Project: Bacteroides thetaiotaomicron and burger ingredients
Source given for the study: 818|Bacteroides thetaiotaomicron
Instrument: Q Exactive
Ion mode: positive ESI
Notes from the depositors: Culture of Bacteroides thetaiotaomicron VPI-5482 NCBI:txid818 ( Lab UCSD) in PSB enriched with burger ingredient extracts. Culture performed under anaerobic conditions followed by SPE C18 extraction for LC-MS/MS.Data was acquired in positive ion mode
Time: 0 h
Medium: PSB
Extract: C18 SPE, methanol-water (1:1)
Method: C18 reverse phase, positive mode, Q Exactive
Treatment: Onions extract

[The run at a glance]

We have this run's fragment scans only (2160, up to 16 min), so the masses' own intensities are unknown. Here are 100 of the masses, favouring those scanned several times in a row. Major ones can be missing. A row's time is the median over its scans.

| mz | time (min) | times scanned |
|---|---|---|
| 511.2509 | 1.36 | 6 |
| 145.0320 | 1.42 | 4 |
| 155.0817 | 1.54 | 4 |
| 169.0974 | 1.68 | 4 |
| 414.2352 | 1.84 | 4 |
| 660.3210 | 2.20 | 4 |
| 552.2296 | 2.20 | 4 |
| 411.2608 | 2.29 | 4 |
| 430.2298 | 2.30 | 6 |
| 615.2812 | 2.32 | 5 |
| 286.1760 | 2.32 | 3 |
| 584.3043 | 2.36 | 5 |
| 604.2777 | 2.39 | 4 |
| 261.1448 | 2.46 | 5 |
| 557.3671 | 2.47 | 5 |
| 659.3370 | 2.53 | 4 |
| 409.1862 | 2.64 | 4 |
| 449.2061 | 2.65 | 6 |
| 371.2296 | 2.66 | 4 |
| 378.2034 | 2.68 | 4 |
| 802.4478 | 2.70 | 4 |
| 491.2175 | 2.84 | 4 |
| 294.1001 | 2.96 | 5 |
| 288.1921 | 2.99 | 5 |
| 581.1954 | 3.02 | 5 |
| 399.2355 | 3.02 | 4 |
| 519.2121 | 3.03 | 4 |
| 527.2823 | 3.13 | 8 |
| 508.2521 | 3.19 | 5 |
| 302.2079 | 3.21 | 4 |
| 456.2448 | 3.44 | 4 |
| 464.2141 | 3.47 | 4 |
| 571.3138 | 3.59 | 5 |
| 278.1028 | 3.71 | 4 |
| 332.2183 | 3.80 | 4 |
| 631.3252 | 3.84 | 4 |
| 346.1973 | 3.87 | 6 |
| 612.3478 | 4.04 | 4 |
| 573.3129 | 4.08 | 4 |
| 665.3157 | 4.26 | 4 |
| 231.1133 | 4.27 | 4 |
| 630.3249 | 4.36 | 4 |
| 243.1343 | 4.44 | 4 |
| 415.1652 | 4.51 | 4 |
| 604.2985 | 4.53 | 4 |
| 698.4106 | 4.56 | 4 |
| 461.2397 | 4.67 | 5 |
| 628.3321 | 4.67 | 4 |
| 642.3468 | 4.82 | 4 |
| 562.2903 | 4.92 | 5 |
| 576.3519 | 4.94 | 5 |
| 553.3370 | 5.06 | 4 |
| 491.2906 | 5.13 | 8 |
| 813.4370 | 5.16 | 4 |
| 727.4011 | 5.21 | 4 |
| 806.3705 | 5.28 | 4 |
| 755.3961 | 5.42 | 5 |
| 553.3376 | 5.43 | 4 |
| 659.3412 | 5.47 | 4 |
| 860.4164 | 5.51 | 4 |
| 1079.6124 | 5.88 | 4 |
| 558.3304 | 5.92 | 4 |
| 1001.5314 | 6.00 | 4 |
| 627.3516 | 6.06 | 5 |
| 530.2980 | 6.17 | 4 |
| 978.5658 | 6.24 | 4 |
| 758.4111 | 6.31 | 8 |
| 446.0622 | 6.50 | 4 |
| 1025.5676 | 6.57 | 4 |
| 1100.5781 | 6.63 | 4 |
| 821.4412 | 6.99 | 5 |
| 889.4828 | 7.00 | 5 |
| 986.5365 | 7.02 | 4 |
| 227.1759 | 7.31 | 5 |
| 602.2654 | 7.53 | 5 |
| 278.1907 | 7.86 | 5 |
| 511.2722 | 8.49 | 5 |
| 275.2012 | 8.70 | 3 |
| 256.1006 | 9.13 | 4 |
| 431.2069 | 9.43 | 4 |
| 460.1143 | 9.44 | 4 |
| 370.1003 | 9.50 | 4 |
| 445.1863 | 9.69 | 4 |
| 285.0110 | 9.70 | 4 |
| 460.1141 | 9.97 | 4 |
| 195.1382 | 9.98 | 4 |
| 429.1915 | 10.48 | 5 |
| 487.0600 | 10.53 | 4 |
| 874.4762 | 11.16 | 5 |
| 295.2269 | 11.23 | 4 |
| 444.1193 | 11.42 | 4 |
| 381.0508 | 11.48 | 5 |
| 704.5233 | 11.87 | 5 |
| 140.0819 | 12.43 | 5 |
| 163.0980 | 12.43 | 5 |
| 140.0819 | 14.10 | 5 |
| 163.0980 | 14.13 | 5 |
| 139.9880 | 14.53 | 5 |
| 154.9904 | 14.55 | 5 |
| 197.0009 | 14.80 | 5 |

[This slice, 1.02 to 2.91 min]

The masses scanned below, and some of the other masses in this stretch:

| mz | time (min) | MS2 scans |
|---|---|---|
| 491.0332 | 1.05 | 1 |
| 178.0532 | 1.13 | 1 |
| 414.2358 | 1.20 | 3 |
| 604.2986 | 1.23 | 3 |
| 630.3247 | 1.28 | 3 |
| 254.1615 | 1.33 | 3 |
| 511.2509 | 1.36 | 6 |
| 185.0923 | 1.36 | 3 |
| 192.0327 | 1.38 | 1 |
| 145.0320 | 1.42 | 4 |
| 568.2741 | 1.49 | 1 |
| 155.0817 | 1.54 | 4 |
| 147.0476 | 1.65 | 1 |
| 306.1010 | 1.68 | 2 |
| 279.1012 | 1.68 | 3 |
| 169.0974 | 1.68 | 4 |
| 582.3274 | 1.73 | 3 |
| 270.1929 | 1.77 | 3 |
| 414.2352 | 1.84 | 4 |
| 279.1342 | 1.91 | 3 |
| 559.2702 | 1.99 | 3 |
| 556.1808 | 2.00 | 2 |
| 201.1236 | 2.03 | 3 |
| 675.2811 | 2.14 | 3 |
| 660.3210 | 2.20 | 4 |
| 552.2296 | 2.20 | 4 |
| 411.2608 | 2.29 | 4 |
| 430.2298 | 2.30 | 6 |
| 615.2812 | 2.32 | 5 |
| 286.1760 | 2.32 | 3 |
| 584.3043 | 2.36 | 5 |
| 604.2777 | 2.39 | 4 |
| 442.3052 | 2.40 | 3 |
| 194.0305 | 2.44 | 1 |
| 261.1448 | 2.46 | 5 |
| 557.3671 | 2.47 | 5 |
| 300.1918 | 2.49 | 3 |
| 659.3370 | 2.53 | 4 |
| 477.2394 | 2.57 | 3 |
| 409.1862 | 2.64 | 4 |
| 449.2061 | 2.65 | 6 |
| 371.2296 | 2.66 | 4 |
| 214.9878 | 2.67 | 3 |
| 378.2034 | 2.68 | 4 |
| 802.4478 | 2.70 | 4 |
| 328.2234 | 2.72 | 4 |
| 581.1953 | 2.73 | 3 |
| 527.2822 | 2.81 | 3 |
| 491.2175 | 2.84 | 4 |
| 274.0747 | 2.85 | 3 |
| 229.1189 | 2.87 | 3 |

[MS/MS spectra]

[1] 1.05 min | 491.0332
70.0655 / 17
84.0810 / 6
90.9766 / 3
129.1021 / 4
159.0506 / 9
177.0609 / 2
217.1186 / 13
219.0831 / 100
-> Low-mass fragments fit 84.0810 C5H10N+, 70.0655 C4H8N+. Commonly read as 70.0655 (proline immonium), though other structures fit.

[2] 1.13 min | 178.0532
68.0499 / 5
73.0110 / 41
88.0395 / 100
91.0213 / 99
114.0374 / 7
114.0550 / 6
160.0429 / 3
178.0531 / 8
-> Likely formula C6H11NO3S ([M+H]+, ion C6H12NO3S+). Class: Carboxylic acids and derivatives.
Structure candidates for C6H11NO3S [M+H]+, most likely first:
S-(1-Propenyl)-cysteine sulfoxide, CC=C[S+]([O-])CC(N)C(=O)O 47%
5-methyl-1-oxo-1,4-thiazinane-2-carboxylic acid, CC1C[S+]([O-])C(C(=O)O)CN1 11%
5-methyl-1-oxido-1,4-thiazinan-1-ium-3-carboxylic acid, CC1C[S+]([O-])CC(C(=O)O)N1 6%
other 36%
Assigned peaks:
68.0499 C4H6N+
73.0110 C3H5S+
88.0395 C3H6NO2+
91.0213 C3H7OS+
114.0374 C5H8NS+
114.0550 C5H8NO2+
178.0531 precursor

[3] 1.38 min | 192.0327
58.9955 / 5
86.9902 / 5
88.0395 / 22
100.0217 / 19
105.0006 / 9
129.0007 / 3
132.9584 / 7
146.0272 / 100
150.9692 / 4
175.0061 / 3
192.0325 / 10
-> [M+H]+ of C6H9NO4S; best candidate, uncertain: 2-methyl-1,3-thiazolidine-2,4-dicarboxylic acid, CC1(C(=O)O)NC(C(=O)O)CS1. Class: Carboxylic acids and derivatives.
Structure candidates for C6H9NO4S [M+H]+, most likely first:
2-methyl-1,3-thiazolidine-2,4-dicarboxylic acid, CC1(C(=O)O)NC(C(=O)O)CS1 50%
2-(carboxymethyl)-1,3-thiazolidine-4-carboxylic acid, O=C(O)CC1NC(C(=O)O)CS1 8%
2-methyl-1,3-thiazolidine-2,5-dicarboxylic acid, CC1(C(=O)O)NCC(C(=O)O)S1 5%
thiomorpholine-3,5-dicarboxylic acid, O=C(O)C1CSCC(C(=O)O)N1 4%
other 33%
Assigned peaks:
58.9955 C2H3S+
86.9902 C3H3OS+
88.0395 C3H6NO2+
100.0217 C4H6NS+
105.0006 C3H5O2S+
132.9584 C3HO4S+
146.0272 C5H8NO2S+
192.0325 precursor

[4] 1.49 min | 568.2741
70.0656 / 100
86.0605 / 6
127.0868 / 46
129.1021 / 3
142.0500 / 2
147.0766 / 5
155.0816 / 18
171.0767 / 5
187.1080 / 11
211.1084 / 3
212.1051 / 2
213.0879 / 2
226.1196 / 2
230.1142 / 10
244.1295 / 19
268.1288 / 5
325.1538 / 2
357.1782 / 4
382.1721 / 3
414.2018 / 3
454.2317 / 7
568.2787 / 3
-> Likely formula C24H37N7O9 ([M+H]+, ion C24H38N7O9+). Class: Polypeptides. A better scan would help confirm this.
Structure candidates for C24H37N7O9 [M+H]+, most likely first:
CC(NC(=O)C1CCCN1C(=O)CNC(=O)C1CC(O)CN1C(=O)C1CCCN1C(=O)CN)C(=O)NCC(=O)O (in silico) 14%
other 86%
Assigned peaks:
70.0656 C4H8N+
86.0605 C4H8NO+
127.0868 C6H11N2O+
147.0766 C5H11N2O3+
155.0816 C7H11N2O2+
171.0767 C7H11N2O3+
187.1080 C8H15N2O3+
244.1295 C10H18N3O4+
268.1288 C12H18N3O4+
568.2787 precursor

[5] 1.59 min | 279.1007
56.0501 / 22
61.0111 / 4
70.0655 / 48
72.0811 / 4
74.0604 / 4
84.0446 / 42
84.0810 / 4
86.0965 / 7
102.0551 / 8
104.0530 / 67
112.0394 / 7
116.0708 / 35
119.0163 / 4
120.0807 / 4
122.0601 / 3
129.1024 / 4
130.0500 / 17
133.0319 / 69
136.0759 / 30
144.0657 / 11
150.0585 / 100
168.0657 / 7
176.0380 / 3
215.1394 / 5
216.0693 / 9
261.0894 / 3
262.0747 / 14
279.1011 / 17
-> C10H18N2O5S, [M+H]+: gamma-Glutamylmethionine or an isomer (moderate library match). CSCCC(N=C(O)CCC(N)C(=O)O)C(=O)O. Belongs to Organic acids and derivatives / Carboxylic acids and derivatives.
Assigned peaks:
56.0501 C3H6N+
61.0111 C2H5S+
74.0604 C3H8NO+
84.0446 C4H6NO+
102.0551 C4H8NO2+
104.0530 C4H10NS+
122.0601 C7H8NO+
130.0500 C5H8NO3+
133.0319 C5H9O2S+
150.0585 C5H12NO2S+
168.0657 C8H10NO3+
216.0693 C9H14NO3S+
262.0747 C10H16NO5S+
279.1011 precursor

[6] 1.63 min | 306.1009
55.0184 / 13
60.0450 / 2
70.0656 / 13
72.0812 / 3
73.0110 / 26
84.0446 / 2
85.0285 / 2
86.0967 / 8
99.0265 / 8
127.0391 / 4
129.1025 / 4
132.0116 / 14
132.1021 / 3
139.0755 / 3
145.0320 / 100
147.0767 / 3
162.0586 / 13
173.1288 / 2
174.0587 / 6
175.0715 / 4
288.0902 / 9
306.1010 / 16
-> Ion formula C12H20NO6S+; adduct and structure open. Class: Carboxylic acids and derivatives.
Assigned peaks:
55.0184 C3H3O+
70.0656 C4H8N+
73.0110 C3H5S+
86.0967 C5H12N+
99.0265 C5H7S+
132.0116 C4H6NO2S+
145.0320 C6H9O2S+
162.0586 C6H12NO2S+
174.0587 C7H12NO2S+
288.0902 C12H18NO5S+
306.1010 precursor

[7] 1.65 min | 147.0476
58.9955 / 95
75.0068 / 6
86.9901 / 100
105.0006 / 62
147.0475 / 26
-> Likely formula C6H10O2S ([M+H]+, ion C6H11O2S+).
Structure candidates for C6H10O2S [M+H]+, most likely first:
3-propan-2-ylsulfanylprop-2-enoic acid, CC(C)SC=CC(=O)O 18%
3-propylsulfanylprop-2-enoic acid, CCCSC=CC(=O)O 6%
other 76%
Assigned peaks:
58.9955 C2H3S+
86.9901 C3H3OS+
105.0006 C3H5O2S+
147.0475 precursor

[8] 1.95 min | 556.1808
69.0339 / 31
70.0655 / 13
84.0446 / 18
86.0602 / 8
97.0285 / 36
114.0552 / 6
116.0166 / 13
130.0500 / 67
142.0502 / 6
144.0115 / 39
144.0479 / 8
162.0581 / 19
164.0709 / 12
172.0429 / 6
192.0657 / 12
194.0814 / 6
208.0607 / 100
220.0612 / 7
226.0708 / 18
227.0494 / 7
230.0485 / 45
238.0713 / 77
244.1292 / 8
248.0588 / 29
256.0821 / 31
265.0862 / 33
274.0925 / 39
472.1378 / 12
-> Likely formula C20H33N3O13S ([M+H]+, ion C20H34N3O13S+). Class: Carboxylic acids and derivatives.
Assigned peaks:
69.0339 C4H5O+
70.0655 C4H8N+
84.0446 C4H6NO+
86.0602 C4H8NO+
97.0285 C5H5O2+
114.0552 C5H8NO2+
116.0166 C4H6NOS+
130.0500 C5H8NO3+
142.0502 C6H8NO3+
144.0115 C5H6NO2S+
144.0479 C6H10NOS+
162.0581 C6H12NO2S+
164.0709 C9H10NO2+
172.0429 C7H10NO2S+
192.0657 C10H10NO3+
194.0814 C10H12NO3+
208.0607 C10H10NO4+
220.0612 C11H10NO4+
226.0708 C10H12NO5+
230.0485 C9H12NO4S+
238.0713 C11H12NO5+
244.1292 C10H18N3O4+
248.0588 C9H14NO5S+
256.0821 C11H14NO6+
274.0925 C11H16NO7+
472.1378 C19H26N3O9S+

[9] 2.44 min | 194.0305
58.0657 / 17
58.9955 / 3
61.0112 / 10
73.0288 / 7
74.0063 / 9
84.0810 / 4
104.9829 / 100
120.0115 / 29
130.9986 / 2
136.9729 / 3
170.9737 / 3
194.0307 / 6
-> Likely formula C6H11NO2S2 ([M+H]+, ion C6H12NO2S2+). Class: Carboxylic acids and derivatives.
Structure candidates for C6H11NO2S2 [M+H]+, most likely first:
2-amino-3-[(1E)-prop-1-en-1-yldisulfanyl]propanoic acid, CC=CSSCC(N)C(=O)O 20%
CC1(C)NC(C(=O)O)CSS1 (in silico) 11%
CC1CSSCC(C(=O)O)N1 (in silico) 3%
other 66%
Assigned peaks:
58.0657 C3H8N+
61.0112 C2H5S+
73.0288 C3H5O2+
74.0063 C2H4NS+
84.0810 C5H10N+
104.9829 C3H5S2+
120.0115 C3H6NO2S+
194.0307 precursor

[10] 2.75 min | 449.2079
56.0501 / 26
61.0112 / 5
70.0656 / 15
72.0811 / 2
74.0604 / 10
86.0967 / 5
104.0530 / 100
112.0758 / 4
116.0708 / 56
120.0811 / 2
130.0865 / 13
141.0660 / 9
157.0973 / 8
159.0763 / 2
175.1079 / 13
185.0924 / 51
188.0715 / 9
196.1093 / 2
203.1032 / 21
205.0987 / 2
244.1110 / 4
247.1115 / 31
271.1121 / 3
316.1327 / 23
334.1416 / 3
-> Tentatively CSCCC(NC(=O)C(NC(=O)C(N)C(C)O)C(C)O)C(=O)N1CCCC1C(=O)O or a related isomer (C18H32N4O7S, [M+H]+). Class: Carboxylic acids and derivatives.
Assigned peaks:
56.0501 C3H6N+
61.0112 C2H5S+
70.0656 C4H8N+
74.0604 C3H8NO+
86.0967 C5H12N+
104.0530 C4H10NS+
116.0708 C5H10NO2+
130.0865 C6H12NO2+
141.0660 C6H9N2O2+
157.0973 C7H13N2O2+
175.1079 C7H15N2O3+
185.0924 C8H13N2O3+
188.0715 C11H10NO2+
203.1032 C8H15N2O4+
244.1110 C10H18N3O2S+
247.1115 C10H19N2O3S+
316.1327 C13H22N3O4S+

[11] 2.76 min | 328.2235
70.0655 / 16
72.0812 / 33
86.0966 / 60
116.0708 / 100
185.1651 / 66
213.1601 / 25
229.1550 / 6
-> Likely formula C16H29N3O4 ([M+H]+, ion C16H30N3O4+). Class: Carboxylic acids and derivatives.
Structure candidates for C16H29N3O4 [M+H]+, most likely first:
Ile-Val-Pro, CCC(C)C(N)C(=O)NC(C(=O)N1CCCC1C(=O)O)C(C)C 10%
Val-Ile-Pro, CCC(C)C(NC(=O)C(N)C(C)C)C(=O)N1CCCC1C(=O)O 8%
Leu-Val-Pro, CC(C)CC(N)C(=O)NC(C(=O)N1CCCC1C(=O)O)C(C)C 6%
Val-Leu-Pro, CC(C)CC(NC(=O)C(N)C(C)C)C(=O)N1CCCC1C(=O)O 4%
other 72%
Assigned peaks:
70.0655 C4H8N+
72.0812 C4H10N+
86.0966 C5H12N+
116.0708 C5H10NO2+
185.1651 C10H21N2O+
213.1601 C11H21N2O2+
229.1550 C11H21N2O3+

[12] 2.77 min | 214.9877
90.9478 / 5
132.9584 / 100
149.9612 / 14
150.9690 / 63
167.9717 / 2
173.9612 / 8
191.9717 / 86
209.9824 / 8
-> Reads as inorganic or metal-containing ion.

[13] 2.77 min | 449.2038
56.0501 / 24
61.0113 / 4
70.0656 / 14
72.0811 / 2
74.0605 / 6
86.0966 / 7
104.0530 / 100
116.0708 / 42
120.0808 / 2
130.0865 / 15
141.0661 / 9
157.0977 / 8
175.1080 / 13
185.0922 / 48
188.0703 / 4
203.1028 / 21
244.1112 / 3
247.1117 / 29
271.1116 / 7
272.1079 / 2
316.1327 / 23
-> Low-mass fragments fit 157.0977 C7H13N2O2+, 141.0661 C6H9N2O2+, 130.0865 C6H12NO2+, 116.0708 C5H10NO2+, 86.0966 C5H12N+, 74.0605 C3H8NO+, 70.0656 C4H8N+, 56.0501 C3H6N+.

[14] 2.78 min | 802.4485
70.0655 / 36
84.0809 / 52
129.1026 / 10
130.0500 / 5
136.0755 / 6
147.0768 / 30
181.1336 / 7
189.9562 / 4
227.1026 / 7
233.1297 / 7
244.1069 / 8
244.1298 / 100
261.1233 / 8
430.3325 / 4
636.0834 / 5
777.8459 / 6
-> Tentatively CC(NC(=O)C(N)CCCCN)C(=O)NC(C(=O)N1CCCC1C(=O)NC(Cc1ccc(O)cc1)C(=O)N1CCCC1C(=O)NC(CCC(N)=O)C(=O)O)C(C)C or a related isomer (C38H59N9O10, [M+H]+). Class: Carboxylic acids and derivatives.
Assigned peaks:
70.0655 C4H8N+
84.0809 C5H10N+
129.1026 C6H13N2O+
130.0500 C5H8NO3+
136.0755 C8H10NO+
147.0768 C5H11N2O3+
181.1336 C10H17N2O+
227.1026 C10H15N2O4+
233.1297 C13H17N2O2+
244.1298 C10H18N3O4+
261.1233 C14H17N2O3+
430.3325 C27H44NO3+

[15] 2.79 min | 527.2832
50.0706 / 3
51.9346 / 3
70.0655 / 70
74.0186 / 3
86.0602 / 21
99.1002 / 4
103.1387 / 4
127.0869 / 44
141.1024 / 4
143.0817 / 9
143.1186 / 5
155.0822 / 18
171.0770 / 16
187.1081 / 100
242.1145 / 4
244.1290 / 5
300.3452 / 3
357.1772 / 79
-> Likely formula C23H38N6O8 ([M+H]+, ion C23H39N6O8+).
Assigned peaks:
70.0655 C4H8N+
86.0602 C4H8NO+
127.0869 C6H11N2O+
143.0817 C6H11N2O2+
143.1186 C7H15N2O+
155.0822 C7H11N2O2+
171.0770 C7H11N2O3+
187.1081 C8H15N2O3+
244.1290 C10H18N3O4+
357.1772 C15H25N4O6+

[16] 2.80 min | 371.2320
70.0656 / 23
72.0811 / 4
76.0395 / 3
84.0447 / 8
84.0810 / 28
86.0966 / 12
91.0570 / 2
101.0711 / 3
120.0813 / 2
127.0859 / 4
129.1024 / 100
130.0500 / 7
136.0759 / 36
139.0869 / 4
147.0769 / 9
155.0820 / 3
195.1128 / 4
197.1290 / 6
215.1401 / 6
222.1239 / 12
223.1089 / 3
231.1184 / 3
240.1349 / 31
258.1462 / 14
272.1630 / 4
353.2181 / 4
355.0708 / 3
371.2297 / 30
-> Low-mass fragments fit 147.0769 C5H11N2O3+, 136.0759 C8H10NO+, 130.0500 C5H8NO3+, 129.1024 C6H13N2O+, 86.0966 C5H12N+, 84.0810 C5H10N+, 84.0447 C4H6NO+, 70.0656 C4H8N+. Commonly read as 136.0759 (tyrosine immonium), 84.0810 (lysine or pipecolate immonium), 70.0656 (proline immonium), though other structures fit.

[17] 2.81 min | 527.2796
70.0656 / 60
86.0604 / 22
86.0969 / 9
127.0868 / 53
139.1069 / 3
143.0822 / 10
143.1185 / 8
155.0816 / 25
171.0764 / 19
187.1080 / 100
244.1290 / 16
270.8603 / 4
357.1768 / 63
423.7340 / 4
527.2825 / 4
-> Low-mass fragments fit 171.0764 C7H11N2O3+, 155.0816 C7H11N2O2+, 143.1185 C7H15N2O+, 143.0822 C6H11N2O2+, 127.0868 C6H11N2O+, 86.0969 C5H12N+, 86.0604 C4H8NO+, 70.0656 C4H8N+. Commonly read as 70.0656 (proline immonium), though other structures fit.

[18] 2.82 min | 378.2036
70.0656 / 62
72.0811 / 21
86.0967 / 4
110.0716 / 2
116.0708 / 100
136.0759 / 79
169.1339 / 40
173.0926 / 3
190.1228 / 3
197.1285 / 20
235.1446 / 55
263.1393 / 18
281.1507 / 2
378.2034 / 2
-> Likely formula C19H27N3O5 ([M+H]+, ion C19H28N3O5+). Class: Carboxylic acids and derivatives.
Structure candidates for C19H27N3O5 [M+H]+, most likely first:
Val-Tyr-Pro, CC(C)C(N)C(=O)NC(Cc1ccc(O)cc1)C(=O)N1CCCC1C(=O)O 27%
Tyr-Val-Pro, CC(C)C(NC(=O)C(N)Cc1ccc(O)cc1)C(=O)N1CCCC1C(=O)O 20%
other 53%
Assigned peaks:
70.0656 C4H8N+
72.0811 C4H10N+
116.0708 C5H10NO2+
136.0759 C8H10NO+
169.1339 C9H17N2O+
197.1285 C10H17N2O2+
235.1446 C13H19N2O2+
263.1393 C14H19N2O3+
378.2034 precursor

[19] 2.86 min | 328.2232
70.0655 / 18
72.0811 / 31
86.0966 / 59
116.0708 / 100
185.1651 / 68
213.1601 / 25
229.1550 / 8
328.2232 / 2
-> Likely formula C16H29N3O4 ([M+H]+, ion C16H30N3O4+). Class: Carboxylic acids and derivatives.
Structure candidates for C16H29N3O4 [M+H]+, most likely first:
Ile-Val-Pro, CCC(C)C(N)C(=O)NC(C(=O)N1CCCC1C(=O)O)C(C)C 10%
Val-Ile-Pro, CCC(C)C(NC(=O)C(N)C(C)C)C(=O)N1CCCC1C(=O)O 8%
Leu-Val-Pro, CC(C)CC(N)C(=O)NC(C(=O)N1CCCC1C(=O)O)C(C)C 6%
Val-Leu-Pro, CC(C)CC(NC(=O)C(N)C(C)C)C(=O)N1CCCC1C(=O)O 4%
other 72%
Assigned peaks:
70.0655 C4H8N+
72.0811 C4H10N+
86.0966 C5H12N+
116.0708 C5H10NO2+
185.1651 C10H21N2O+
213.1601 C11H21N2O2+
229.1550 C11H21N2O3+
328.2232 precursor

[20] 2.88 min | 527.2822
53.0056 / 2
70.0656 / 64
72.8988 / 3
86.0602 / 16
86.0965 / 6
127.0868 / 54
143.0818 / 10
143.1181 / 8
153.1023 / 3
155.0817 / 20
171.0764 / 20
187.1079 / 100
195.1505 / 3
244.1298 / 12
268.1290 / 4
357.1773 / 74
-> Likely formula C23H38N6O8 ([M+H]+, ion C23H39N6O8+).
Assigned peaks:
70.0656 C4H8N+
86.0602 C4H8NO+
86.0965 C5H12N+
127.0868 C6H11N2O+
143.0818 C6H11N2O2+
143.1181 C7H15N2O+
155.0817 C7H11N2O2+
171.0764 C7H11N2O3+
187.1079 C8H15N2O3+
244.1298 C10H18N3O4+
357.1773 C15H25N4O6+

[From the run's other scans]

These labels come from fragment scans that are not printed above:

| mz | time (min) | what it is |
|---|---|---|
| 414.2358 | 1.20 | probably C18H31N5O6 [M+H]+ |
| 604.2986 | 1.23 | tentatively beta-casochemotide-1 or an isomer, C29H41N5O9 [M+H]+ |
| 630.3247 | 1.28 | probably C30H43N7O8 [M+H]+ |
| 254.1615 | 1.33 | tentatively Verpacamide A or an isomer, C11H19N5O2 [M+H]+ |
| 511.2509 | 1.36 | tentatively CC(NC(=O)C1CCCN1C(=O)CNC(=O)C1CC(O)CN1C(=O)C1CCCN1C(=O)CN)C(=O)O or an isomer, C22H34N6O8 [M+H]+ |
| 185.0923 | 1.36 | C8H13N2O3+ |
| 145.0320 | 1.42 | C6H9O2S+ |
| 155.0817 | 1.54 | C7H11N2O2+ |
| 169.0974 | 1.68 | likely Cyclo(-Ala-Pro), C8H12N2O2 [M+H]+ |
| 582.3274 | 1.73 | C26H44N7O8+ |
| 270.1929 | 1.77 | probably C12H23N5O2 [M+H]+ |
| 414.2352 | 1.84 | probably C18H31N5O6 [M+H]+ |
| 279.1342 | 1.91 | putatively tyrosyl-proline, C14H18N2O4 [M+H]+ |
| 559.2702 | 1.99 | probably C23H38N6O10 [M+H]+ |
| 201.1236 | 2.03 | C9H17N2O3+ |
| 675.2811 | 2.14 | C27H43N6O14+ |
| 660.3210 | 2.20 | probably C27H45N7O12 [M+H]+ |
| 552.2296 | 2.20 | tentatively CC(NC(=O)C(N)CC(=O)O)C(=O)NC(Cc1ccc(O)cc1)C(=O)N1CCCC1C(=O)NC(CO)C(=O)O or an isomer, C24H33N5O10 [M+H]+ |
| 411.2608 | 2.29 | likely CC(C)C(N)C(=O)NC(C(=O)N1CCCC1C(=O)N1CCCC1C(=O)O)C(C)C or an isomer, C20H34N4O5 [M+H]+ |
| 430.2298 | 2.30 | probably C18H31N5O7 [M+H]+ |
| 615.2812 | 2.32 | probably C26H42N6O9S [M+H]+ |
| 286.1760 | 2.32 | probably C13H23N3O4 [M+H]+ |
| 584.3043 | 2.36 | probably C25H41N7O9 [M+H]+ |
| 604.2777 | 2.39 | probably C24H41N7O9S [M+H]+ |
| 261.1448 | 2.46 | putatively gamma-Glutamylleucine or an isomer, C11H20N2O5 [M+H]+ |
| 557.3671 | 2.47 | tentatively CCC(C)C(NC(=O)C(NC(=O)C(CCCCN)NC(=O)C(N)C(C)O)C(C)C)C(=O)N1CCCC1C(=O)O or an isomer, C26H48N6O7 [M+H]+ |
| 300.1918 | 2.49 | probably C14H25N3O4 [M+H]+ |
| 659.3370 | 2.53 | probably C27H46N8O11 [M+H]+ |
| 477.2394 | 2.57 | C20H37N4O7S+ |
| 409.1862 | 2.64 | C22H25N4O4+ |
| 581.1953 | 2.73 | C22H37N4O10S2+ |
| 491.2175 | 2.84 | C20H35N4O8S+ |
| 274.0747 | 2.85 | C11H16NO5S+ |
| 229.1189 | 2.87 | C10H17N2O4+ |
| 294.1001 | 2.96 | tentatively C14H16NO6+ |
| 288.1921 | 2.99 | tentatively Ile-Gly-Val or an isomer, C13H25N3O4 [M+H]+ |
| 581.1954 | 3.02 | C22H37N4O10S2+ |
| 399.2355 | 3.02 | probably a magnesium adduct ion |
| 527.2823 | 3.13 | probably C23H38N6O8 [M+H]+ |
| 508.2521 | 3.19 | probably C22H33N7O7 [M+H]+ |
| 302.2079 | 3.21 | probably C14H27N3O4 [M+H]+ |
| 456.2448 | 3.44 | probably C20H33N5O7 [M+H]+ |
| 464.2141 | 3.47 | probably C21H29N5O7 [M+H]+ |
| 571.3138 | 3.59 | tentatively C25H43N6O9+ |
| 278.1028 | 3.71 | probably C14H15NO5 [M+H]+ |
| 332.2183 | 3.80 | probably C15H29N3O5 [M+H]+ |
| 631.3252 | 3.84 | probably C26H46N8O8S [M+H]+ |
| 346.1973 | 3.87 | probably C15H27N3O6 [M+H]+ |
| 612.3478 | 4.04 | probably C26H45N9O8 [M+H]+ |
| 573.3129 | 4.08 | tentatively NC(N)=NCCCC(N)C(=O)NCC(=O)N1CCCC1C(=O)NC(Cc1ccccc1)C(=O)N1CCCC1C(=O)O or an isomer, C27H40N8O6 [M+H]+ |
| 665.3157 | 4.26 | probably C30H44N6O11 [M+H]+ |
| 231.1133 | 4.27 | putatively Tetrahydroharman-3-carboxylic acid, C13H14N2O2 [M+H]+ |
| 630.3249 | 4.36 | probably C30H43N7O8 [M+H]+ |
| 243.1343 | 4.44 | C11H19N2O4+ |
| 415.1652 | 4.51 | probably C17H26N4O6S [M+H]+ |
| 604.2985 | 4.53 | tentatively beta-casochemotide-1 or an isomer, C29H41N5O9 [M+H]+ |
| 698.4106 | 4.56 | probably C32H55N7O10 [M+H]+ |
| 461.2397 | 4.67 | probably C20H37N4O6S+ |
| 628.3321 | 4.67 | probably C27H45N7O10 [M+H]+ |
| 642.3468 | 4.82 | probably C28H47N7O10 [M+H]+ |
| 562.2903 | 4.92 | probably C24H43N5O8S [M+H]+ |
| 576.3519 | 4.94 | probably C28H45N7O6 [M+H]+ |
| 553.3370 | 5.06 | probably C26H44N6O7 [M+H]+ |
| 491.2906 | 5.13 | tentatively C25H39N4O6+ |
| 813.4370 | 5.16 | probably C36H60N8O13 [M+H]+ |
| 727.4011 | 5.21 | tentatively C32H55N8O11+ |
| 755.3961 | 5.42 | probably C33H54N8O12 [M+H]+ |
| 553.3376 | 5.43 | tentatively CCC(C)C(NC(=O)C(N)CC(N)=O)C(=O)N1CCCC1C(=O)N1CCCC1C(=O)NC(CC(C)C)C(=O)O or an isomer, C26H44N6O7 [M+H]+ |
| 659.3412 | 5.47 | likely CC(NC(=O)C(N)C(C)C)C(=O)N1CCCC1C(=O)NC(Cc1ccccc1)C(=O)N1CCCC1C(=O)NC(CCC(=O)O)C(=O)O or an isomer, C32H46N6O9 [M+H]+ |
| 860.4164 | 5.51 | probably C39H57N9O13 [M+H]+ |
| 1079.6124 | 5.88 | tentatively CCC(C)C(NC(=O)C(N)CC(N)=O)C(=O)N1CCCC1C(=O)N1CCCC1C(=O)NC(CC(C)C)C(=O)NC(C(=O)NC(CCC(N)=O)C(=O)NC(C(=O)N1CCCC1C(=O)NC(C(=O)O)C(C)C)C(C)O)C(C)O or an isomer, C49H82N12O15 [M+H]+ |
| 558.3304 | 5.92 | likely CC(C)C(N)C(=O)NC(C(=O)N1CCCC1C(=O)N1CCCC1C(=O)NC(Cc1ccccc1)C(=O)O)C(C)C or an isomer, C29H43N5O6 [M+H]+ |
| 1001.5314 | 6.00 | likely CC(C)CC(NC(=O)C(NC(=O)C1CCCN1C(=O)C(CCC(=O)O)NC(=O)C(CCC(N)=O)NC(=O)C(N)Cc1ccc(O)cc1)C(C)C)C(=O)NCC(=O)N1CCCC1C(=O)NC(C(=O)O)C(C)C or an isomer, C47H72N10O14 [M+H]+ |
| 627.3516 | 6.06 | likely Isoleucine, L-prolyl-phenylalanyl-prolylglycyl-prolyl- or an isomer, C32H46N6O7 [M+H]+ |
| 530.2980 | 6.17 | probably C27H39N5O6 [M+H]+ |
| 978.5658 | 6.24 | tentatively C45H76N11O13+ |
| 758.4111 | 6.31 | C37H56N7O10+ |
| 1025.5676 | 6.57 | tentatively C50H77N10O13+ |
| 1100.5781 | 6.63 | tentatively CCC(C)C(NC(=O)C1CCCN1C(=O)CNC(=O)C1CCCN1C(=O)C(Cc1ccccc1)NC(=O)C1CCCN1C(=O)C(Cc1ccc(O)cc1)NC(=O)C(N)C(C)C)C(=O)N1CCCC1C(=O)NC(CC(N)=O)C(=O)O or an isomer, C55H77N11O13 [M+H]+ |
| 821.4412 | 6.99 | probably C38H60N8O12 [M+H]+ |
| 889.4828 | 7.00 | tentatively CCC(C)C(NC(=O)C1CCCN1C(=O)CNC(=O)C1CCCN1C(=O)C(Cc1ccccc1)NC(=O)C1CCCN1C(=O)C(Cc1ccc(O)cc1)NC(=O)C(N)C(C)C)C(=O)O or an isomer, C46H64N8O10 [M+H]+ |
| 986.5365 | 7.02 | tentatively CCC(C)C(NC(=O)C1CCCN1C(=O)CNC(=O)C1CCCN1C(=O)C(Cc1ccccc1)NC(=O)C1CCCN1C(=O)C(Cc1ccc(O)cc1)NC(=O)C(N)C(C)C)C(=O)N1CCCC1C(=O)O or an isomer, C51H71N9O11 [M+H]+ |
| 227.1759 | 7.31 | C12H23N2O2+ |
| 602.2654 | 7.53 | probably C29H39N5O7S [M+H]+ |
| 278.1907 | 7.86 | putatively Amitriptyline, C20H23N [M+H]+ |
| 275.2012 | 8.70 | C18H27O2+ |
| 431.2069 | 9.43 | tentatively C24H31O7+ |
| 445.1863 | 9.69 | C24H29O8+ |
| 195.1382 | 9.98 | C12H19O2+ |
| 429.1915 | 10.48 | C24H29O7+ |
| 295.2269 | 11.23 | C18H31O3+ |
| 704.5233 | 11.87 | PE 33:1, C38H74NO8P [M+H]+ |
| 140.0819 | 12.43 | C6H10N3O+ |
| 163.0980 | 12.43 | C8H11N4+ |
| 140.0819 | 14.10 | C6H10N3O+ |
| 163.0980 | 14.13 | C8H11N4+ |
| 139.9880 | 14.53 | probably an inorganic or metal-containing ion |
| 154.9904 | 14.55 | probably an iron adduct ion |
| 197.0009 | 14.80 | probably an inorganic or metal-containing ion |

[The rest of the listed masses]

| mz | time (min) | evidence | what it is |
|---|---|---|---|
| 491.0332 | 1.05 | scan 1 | unknown |
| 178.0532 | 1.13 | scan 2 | probably C6H11NO3S [M+H]+ |
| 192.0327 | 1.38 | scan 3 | tentatively 2-methyl-1,3-thiazolidine-2,4-dicarboxylic acid, C6H9NO4S [M+H]+ |
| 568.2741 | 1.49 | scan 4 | probably C24H37N7O9 [M+H]+ |
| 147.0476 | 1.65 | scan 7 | probably C6H10O2S [M+H]+ |
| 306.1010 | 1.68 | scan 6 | C12H20NO6S+ |
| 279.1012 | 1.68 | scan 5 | tentatively gamma-Glutamylmethionine or an isomer, C10H18N2O5S [M+H]+ |
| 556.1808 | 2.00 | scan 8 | probably C20H33N3O13S [M+H]+ |
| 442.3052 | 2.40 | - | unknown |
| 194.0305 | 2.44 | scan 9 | probably C6H11NO2S2 [M+H]+ |
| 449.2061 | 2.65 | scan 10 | tentatively CSCCC(NC(=O)C(NC(=O)C(N)C(C)O)C(C)O)C(=O)N1CCCC1C(=O)O or an isomer, C18H32N4O7S [M+H]+ |
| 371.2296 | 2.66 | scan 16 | unknown |
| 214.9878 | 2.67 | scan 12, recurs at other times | probably an inorganic or metal-containing ion (perhaps background, or a peak's tail) |
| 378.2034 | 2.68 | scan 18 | probably C19H27N3O5 [M+H]+ |
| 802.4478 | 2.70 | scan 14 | tentatively CC(NC(=O)C(N)CCCCN)C(=O)NC(C(=O)N1CCCC1C(=O)NC(Cc1ccc(O)cc1)C(=O)N1CCCC1C(=O)NC(CCC(N)=O)C(=O)O)C(C)C or an isomer, C38H59N9O10 [M+H]+ |
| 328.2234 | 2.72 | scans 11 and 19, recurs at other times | probably C16H29N3O4 [M+H]+ (perhaps background, or a peak's tail) |
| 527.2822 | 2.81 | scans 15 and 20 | probably C23H38N6O8 [M+H]+ |
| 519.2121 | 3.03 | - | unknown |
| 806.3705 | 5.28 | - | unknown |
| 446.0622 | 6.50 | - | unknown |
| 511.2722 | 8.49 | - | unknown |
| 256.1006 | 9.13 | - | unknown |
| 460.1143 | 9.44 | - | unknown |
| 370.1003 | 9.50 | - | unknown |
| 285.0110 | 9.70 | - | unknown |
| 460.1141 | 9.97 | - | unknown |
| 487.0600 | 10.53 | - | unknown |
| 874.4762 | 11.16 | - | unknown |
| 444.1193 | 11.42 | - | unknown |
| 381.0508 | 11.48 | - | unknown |